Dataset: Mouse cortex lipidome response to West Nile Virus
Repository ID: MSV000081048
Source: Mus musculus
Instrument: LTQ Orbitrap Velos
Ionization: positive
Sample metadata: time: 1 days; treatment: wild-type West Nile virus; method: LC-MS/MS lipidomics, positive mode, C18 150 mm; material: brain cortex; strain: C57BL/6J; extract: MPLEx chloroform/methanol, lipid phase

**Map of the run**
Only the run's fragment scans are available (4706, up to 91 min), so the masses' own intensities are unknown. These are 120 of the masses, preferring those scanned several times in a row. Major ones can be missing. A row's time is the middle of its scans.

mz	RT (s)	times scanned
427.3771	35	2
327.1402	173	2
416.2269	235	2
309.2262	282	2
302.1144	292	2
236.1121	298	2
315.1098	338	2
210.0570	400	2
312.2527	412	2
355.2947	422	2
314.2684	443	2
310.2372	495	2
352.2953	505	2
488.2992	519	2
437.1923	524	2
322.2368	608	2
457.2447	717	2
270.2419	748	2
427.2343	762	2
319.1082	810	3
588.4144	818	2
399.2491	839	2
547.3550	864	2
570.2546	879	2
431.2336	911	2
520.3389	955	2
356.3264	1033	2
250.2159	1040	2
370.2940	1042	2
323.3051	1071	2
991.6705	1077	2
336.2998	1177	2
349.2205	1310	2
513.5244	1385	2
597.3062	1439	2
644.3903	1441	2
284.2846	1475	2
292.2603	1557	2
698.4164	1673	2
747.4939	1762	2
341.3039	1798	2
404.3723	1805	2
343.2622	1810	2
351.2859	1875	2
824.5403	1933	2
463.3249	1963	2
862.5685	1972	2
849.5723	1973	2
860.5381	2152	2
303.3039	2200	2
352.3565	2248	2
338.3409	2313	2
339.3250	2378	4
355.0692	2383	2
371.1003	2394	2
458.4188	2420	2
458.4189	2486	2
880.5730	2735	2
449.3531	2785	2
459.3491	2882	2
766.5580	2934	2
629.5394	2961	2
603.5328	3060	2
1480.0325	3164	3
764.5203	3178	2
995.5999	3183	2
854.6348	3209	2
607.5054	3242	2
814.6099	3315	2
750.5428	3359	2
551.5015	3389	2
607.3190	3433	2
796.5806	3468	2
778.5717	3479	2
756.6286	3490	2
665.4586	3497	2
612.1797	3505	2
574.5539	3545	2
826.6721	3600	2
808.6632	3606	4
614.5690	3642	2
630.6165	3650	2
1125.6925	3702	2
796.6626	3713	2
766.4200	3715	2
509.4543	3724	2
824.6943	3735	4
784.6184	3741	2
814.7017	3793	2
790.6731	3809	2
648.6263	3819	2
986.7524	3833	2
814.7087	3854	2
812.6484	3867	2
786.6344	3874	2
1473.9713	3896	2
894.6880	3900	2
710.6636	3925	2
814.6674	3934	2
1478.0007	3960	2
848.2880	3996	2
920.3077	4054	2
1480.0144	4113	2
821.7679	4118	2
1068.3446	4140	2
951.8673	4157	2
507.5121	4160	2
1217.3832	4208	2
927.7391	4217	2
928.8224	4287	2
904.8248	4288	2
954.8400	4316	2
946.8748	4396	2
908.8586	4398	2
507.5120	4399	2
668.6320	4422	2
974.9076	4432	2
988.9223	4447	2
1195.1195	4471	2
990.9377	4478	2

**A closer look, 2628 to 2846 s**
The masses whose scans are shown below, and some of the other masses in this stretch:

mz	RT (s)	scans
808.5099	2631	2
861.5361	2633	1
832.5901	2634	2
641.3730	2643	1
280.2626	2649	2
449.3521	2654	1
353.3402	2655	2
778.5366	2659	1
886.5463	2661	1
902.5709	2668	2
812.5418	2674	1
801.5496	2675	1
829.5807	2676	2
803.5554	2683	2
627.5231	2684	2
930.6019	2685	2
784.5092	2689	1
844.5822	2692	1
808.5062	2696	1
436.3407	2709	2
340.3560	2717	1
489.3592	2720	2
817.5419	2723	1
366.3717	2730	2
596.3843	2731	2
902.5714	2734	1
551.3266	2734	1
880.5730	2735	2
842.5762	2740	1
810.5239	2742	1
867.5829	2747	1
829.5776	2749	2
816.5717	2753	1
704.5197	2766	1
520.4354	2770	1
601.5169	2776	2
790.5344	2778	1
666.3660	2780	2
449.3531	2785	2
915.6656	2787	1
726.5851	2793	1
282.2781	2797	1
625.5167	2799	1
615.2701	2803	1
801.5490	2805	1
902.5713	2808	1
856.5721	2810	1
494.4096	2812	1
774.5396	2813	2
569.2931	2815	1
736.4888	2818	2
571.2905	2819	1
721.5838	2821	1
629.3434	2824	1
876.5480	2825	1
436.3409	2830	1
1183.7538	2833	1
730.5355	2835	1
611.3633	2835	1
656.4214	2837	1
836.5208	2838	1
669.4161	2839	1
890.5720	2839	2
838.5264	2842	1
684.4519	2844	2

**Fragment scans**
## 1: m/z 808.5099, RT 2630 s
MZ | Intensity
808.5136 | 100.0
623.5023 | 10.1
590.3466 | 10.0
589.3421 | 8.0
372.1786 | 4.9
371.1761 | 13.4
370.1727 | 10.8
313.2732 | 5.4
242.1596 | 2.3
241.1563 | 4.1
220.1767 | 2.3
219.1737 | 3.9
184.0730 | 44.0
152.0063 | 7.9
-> Likely the lipid PS 38:6 (C44H74NO10P, [M+H]+). Confidence 0.80.
Assigned peaks: 808.5136 C44H75NO10P+ (precursor); 590.3466 C29H53NO9P+; 371.1761 C22H28O3P+; 313.2732 C19H37O3+; 241.1563 C10H26O4P+; 219.1737 C15H23O+; 184.0730 C5H15NO4P+

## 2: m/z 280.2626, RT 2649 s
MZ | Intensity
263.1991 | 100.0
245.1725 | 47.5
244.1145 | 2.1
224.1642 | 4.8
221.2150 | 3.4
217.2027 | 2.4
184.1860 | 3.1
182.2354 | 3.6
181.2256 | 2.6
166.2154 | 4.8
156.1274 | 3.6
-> Composition C18H34NO+; not identified further. A better scan would help confirm this. Much of the strong signal is not assigned to this ion.

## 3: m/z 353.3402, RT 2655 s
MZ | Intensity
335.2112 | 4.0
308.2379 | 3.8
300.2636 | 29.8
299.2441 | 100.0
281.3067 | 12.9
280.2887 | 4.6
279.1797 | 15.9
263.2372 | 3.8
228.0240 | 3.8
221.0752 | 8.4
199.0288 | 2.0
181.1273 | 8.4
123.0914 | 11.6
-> Tentative composition C23H45O2+. A better scan would help confirm this. Much of the strong signal is not assigned to this ion.

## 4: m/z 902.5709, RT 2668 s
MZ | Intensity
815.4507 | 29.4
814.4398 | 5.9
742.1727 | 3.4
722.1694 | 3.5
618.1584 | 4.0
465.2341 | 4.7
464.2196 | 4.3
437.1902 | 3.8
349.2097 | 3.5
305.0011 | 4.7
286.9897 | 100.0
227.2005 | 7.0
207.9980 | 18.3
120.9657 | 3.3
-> Likely the lipid PI 38:5 (C47H81O13P, [M+NH4]+). This ion alone may not settle the call. Confidence 0.81.
Assigned peaks: 227.2005 C14H27O2+

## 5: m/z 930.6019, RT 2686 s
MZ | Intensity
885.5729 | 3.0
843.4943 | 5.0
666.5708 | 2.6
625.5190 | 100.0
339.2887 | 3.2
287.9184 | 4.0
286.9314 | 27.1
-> Tentative composition C49H89NO13P+. A better scan would help confirm this. Confidence 0.70.
Assigned peaks: 286.9314 C4H2NO12P+•

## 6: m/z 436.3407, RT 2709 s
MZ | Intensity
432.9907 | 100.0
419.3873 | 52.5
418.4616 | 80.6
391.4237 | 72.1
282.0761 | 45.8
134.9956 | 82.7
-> Tentative composition C26H46NO4+.

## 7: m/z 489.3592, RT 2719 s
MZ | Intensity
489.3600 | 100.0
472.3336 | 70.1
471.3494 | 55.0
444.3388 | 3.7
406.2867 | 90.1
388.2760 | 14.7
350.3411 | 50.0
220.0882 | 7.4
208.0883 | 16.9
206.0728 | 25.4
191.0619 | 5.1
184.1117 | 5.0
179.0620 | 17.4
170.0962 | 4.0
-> Neutral losses: NH3 to 472.3336, H2O to 471.3494. Candidate ion formulas, none certain: C30H50ClN2O+, score 0.27. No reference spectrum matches.

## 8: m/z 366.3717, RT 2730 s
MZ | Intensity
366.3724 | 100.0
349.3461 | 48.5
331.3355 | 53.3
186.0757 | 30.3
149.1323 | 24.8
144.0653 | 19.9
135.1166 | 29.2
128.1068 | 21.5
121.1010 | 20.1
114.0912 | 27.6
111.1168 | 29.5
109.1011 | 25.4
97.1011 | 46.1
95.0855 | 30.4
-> Ion C24H48NO+, likely [M+H]+ of C24H47NO; structure open. Confidence 0.96. Class: Fatty Acyls.
Assigned peaks: 366.3724 C24H48NO+ (precursor); 349.3461 C24H45O+; 331.3355 C24H43+; 149.1323 C11H17+; 135.1166 C10H15+; 128.1068 C7H14NO+; 121.1010 C9H13+; 114.0912 C6H12NO+; 111.1168 C8H15+; 109.1011 C8H13+; 97.1011 C7H13+; 95.0855 C7H11+

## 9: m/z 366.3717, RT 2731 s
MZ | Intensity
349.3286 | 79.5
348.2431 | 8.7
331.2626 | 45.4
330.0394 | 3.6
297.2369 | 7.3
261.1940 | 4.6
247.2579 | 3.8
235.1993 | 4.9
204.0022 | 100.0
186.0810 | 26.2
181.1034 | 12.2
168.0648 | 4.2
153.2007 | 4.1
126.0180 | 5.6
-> Composition C24H48NO+; not identified further. A better scan would help confirm this. Much of the strong signal is not assigned to this ion.

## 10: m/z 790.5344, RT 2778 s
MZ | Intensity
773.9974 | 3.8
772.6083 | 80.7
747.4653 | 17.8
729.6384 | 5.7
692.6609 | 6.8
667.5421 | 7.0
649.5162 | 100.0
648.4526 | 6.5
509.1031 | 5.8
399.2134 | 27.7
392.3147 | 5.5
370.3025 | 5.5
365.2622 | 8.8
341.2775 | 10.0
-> Fragments are those of a phosphatidylethanolamine. Mass fits PE 40:7, C45H76NO8P, as [M+H]+.
Assigned peaks: 399.2134 C17H36O8P+; 392.3147 C24H42NO3+

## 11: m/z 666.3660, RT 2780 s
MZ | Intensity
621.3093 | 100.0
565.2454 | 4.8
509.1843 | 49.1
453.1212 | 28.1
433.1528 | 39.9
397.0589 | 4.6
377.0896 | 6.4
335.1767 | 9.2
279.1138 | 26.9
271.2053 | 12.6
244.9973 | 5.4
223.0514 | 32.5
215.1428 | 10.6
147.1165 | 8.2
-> Neutral losses: C2H7N to 621.3093. By mass alone: 147.1165 C11H15+. Candidate ion formulas, none certain: C35H58NO7P2+, score 0.27. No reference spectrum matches.

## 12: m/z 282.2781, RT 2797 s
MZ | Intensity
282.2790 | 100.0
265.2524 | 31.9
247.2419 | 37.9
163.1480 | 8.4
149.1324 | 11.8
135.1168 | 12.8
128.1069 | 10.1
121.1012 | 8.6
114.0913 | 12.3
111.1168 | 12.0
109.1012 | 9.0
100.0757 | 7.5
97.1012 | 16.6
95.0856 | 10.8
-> A weak lead: FA 18:1 amide, C18H35NO, [M+H]+. Confidence 0.50.
Assigned peaks: 282.2790 C18H36NO+ (precursor); 265.2524 C18H33O+; 247.2419 C18H31+; 149.1324 C11H17+; 135.1168 C10H15+; 128.1069 C7H14NO+; 121.1012 C9H13+; 114.0913 C6H12NO+; 111.1168 C8H15+; 109.1012 C8H13+; 100.0757 C5H10NO+; 97.1012 C7H13+; 95.0856 C7H11+

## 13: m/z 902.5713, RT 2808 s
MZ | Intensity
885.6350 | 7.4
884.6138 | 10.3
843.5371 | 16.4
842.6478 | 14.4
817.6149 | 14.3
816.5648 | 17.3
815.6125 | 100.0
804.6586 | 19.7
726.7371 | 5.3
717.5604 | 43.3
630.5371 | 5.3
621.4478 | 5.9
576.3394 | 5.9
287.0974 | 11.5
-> Tentative composition C47H85NO13P+. A better scan would help confirm this.

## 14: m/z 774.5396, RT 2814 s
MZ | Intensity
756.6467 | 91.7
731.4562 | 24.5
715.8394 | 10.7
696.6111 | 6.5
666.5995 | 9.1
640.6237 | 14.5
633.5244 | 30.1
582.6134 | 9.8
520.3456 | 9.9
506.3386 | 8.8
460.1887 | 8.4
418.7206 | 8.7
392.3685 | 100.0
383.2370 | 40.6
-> Tentative composition C45H77NO7P+.

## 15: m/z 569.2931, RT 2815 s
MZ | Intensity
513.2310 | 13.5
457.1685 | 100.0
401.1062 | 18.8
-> Neutral losses: C4H8 to 513.2310. Candidate ion formulas, none certain: C29H45O11+, score 0.68. Top candidate: [M+H]+ of C29H44O11. Assuming C29H45O11+: peaks explained: 513.2310 C25H37O11+, 457.1685 C21H29O11+, 401.1062 C17H21O11+. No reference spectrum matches.

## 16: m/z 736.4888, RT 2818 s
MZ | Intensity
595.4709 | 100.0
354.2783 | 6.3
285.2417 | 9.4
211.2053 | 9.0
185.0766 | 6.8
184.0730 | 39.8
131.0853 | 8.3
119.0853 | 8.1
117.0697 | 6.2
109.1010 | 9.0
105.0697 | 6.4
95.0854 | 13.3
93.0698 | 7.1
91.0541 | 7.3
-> Composition C41H71NO8P+; not identified further. Confidence 1.00. Class: Glycerophospholipids.
Assigned peaks: 595.4709 C39H63O4+; 354.2783 C24H36NO+; 285.2417 C17H33O3+; 211.2053 C14H27O+; 184.0730 C5H15NO4P+; 131.0853 C10H11+; 119.0853 C9H11+; 117.0697 C9H9+; 109.1010 C8H13+; 105.0697 C8H9+; 95.0854 C7H11+; 93.0698 C7H9+; 91.0541 C7H7+

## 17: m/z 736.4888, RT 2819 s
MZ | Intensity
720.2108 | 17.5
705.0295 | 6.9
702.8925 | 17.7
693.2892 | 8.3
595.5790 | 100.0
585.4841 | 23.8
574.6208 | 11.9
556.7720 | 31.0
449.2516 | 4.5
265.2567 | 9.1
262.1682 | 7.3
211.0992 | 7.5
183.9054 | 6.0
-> Composition C41H71NO8P+; not identified further. A better scan would help confirm this.

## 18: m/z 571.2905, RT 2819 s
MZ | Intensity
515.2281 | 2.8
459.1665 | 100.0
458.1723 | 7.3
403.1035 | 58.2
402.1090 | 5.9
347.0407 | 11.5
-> [M+Na]+ of C27H50O7P2; best candidate, uncertain: Belfosdil, CCCCOP(=O)(CC(CCOc1ccccc1)CP(=O)(OCCCC)OCCCC)OCCCC. Confidence 0.57. Class: Organic phosphonic acids and derivatives.
Candidates for C27H50O7P2 [M+Na]+, with the chance of each: Belfosdil, CCCCOP(=O)(CC(CCOc1ccccc1)CP(=O)(OCCCC)OCCCC)OCCCC: 0.57; none of these: 0.43
Assigned peaks: 459.1665 C19H34NaO7P2+; 403.1035 C15H26NaO7P2+; 347.0407 C11H18NaO7P2+

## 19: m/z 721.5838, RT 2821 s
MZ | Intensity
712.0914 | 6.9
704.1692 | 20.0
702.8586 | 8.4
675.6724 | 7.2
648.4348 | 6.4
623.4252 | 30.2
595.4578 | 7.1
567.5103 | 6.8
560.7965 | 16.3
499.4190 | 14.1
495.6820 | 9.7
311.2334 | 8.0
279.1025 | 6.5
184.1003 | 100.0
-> Tentative composition C39H82N2O7P+. A better scan would help confirm this. Confidence 0.70.
Assigned peaks: 567.5103 C34H67N2O4+

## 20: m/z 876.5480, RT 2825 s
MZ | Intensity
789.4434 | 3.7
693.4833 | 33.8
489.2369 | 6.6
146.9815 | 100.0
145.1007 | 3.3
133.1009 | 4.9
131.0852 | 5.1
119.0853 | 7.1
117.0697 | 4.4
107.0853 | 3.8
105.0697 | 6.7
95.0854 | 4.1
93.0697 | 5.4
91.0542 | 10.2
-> By mass alone: 131.0852 C10H11+, 119.0853 C9H11+, 105.0697 C8H9+, 93.0697 C7H9+, 91.0542 C7H7+. Formula: undetermined. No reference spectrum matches.

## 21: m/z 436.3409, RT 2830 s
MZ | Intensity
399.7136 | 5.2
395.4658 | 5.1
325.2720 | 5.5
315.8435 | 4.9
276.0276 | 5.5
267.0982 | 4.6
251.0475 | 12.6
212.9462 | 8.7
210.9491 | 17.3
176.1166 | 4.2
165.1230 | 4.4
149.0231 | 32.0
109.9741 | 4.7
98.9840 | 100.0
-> Tentative composition C26H46NO4+. Much of the strong signal is not assigned to this ion.

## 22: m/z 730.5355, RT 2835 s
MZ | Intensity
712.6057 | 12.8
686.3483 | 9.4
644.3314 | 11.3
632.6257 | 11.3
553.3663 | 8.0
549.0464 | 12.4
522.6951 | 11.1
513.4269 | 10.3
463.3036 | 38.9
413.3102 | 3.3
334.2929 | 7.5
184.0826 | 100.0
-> Composition C40H77NO8P+; not identified further. A better scan would help confirm this.

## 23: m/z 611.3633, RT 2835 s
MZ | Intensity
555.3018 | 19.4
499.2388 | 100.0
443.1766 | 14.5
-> Tentative composition C40H52O3P+. Confidence 0.66. Class: Benzene and substituted derivatives.
Candidates for C40H51O3P [M+H]+, with the chance of each: CC(C)(C)c1ccc(OP(Oc2ccc(-c3ccccc3)cc2)Oc2ccc(C(C)(C)C)cc2C(C)(C)C)c(C(C)(C)C)c1 (in silico): 0.10; none of these: 0.90
Assigned peaks: 555.3018 C36H44O3P+; 499.2388 C32H36O3P+; 443.1766 C28H28O3P+

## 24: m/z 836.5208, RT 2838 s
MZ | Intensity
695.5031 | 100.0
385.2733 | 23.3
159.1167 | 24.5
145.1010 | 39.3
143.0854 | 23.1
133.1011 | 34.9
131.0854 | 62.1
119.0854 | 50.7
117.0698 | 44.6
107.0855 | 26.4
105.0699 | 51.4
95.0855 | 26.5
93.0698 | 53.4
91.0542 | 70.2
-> Lipid: PE 44:12 (C49H74NO8P, [M+H]+). Sum composition; the individual chains are not resolved.
Assigned peaks: 695.5031 C47H67O4+; 385.2733 C25H37O3+; 159.1167 C12H15+; 145.1010 C11H13+; 143.0854 C11H11+; 133.1011 C10H13+; 131.0854 C10H11+; 119.0854 C9H11+; 117.0698 C9H9+; 107.0855 C8H11+; 105.0699 C8H9+; 95.0855 C7H11+; 93.0698 C7H9+; 91.0542 C7H7+

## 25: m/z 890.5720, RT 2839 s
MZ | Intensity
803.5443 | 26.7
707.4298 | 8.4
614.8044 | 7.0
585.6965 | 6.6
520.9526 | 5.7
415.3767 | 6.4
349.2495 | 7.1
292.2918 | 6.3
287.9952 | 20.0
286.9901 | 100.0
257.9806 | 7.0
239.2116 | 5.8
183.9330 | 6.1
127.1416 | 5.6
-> Tentative composition C46H85NO13P+. This ion alone may not settle the call. Confidence 0.55.
Assigned peaks: 803.5443 C43H80O11P+; 415.3767 C25H51O4+; 349.2495 C18H38O4P+; 257.9806 C8H5NO7P+

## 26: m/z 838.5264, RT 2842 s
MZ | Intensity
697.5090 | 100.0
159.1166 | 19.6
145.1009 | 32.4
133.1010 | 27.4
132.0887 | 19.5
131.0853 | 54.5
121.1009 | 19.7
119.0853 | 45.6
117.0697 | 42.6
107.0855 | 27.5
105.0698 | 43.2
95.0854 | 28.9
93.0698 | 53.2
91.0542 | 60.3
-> Composition C49H75NO8P+; not identified further. Confidence 0.94. Class: Glycerophospholipids. What was isolated is the M+2 isotope of that ion.

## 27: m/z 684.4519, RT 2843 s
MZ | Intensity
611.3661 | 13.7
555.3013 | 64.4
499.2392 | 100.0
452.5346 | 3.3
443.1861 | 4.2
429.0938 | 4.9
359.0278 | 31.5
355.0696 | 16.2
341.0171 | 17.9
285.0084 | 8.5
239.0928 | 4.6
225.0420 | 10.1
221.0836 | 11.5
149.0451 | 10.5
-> Reads as siloxane background ion. Confidence 0.95.

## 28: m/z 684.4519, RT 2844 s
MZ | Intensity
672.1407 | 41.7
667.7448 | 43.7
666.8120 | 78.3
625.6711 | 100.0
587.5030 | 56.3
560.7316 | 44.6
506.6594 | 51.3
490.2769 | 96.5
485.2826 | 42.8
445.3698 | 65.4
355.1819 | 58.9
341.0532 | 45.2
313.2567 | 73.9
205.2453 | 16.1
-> Reads as siloxane background ion. A better scan would help confirm this. Confidence 0.93.

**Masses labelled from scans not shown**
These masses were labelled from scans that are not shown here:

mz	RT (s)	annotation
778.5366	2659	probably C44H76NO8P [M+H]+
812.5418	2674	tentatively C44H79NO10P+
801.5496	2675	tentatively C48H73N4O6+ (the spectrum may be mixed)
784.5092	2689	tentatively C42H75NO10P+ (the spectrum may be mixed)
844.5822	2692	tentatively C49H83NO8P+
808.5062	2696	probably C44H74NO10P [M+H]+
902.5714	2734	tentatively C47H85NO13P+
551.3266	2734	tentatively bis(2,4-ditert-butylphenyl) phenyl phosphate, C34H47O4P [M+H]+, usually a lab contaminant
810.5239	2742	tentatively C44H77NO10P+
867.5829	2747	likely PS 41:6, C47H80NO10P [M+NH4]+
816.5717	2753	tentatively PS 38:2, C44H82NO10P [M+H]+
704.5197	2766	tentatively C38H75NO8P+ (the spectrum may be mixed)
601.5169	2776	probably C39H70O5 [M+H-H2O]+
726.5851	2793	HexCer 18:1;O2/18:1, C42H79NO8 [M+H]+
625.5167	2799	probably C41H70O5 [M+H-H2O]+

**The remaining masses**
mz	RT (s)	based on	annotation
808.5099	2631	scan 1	likely PS 38:6, C44H74NO10P [M+H]+
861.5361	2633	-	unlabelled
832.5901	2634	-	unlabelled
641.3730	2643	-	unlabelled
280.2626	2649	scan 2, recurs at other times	probably C18H34NO+ (the spectrum may be mixed) (perhaps background, or a peak's tail)
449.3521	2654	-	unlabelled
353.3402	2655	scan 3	tentatively C23H45O2+ (the spectrum may be mixed)
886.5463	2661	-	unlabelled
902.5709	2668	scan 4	likely PI 38:5, C47H81O13P [M+NH4]+
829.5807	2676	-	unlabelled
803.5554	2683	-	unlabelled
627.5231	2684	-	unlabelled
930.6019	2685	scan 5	tentatively C49H89NO13P+
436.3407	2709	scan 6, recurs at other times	tentatively C26H46NO4+ (perhaps background, or a peak's tail)
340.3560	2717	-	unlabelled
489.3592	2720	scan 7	unlabelled
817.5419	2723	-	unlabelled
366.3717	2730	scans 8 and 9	probably C24H47NO [M+H]+
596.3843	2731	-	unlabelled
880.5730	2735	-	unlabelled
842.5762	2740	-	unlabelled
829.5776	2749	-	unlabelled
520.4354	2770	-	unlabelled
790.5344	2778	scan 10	PE 40:7, C45H76NO8P [M+H]+
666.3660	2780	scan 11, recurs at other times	unlabelled (perhaps background, or a peak's tail)
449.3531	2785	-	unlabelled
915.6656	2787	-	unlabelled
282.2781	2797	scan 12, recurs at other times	tentatively FA 18:1 amide, C18H35NO [M+H]+, usually a lab contaminant (perhaps background, or a peak's tail)
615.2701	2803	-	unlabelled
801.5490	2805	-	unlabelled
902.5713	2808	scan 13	tentatively C47H85NO13P+
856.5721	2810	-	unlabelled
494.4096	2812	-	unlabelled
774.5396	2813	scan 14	tentatively C45H77NO7P+
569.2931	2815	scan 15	unlabelled
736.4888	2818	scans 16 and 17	C41H71NO8P+
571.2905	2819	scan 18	tentatively Belfosdil, C27H50O7P2 [M+Na]+
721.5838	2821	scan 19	tentatively C39H82N2O7P+
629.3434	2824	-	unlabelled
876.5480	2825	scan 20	unlabelled
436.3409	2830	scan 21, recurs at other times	tentatively C26H46NO4+ (the spectrum may be mixed) (perhaps background, or a peak's tail)
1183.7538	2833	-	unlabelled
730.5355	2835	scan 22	probably C40H77NO8P+
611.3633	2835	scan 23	tentatively C40H52O3P+
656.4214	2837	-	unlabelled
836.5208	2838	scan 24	PE 44:12, C49H74NO8P [M+H]+
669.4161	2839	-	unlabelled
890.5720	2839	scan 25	tentatively C46H85NO13P+
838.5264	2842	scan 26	perhaps an isotope peak of C49H75NO8P+
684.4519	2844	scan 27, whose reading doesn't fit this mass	unlabelled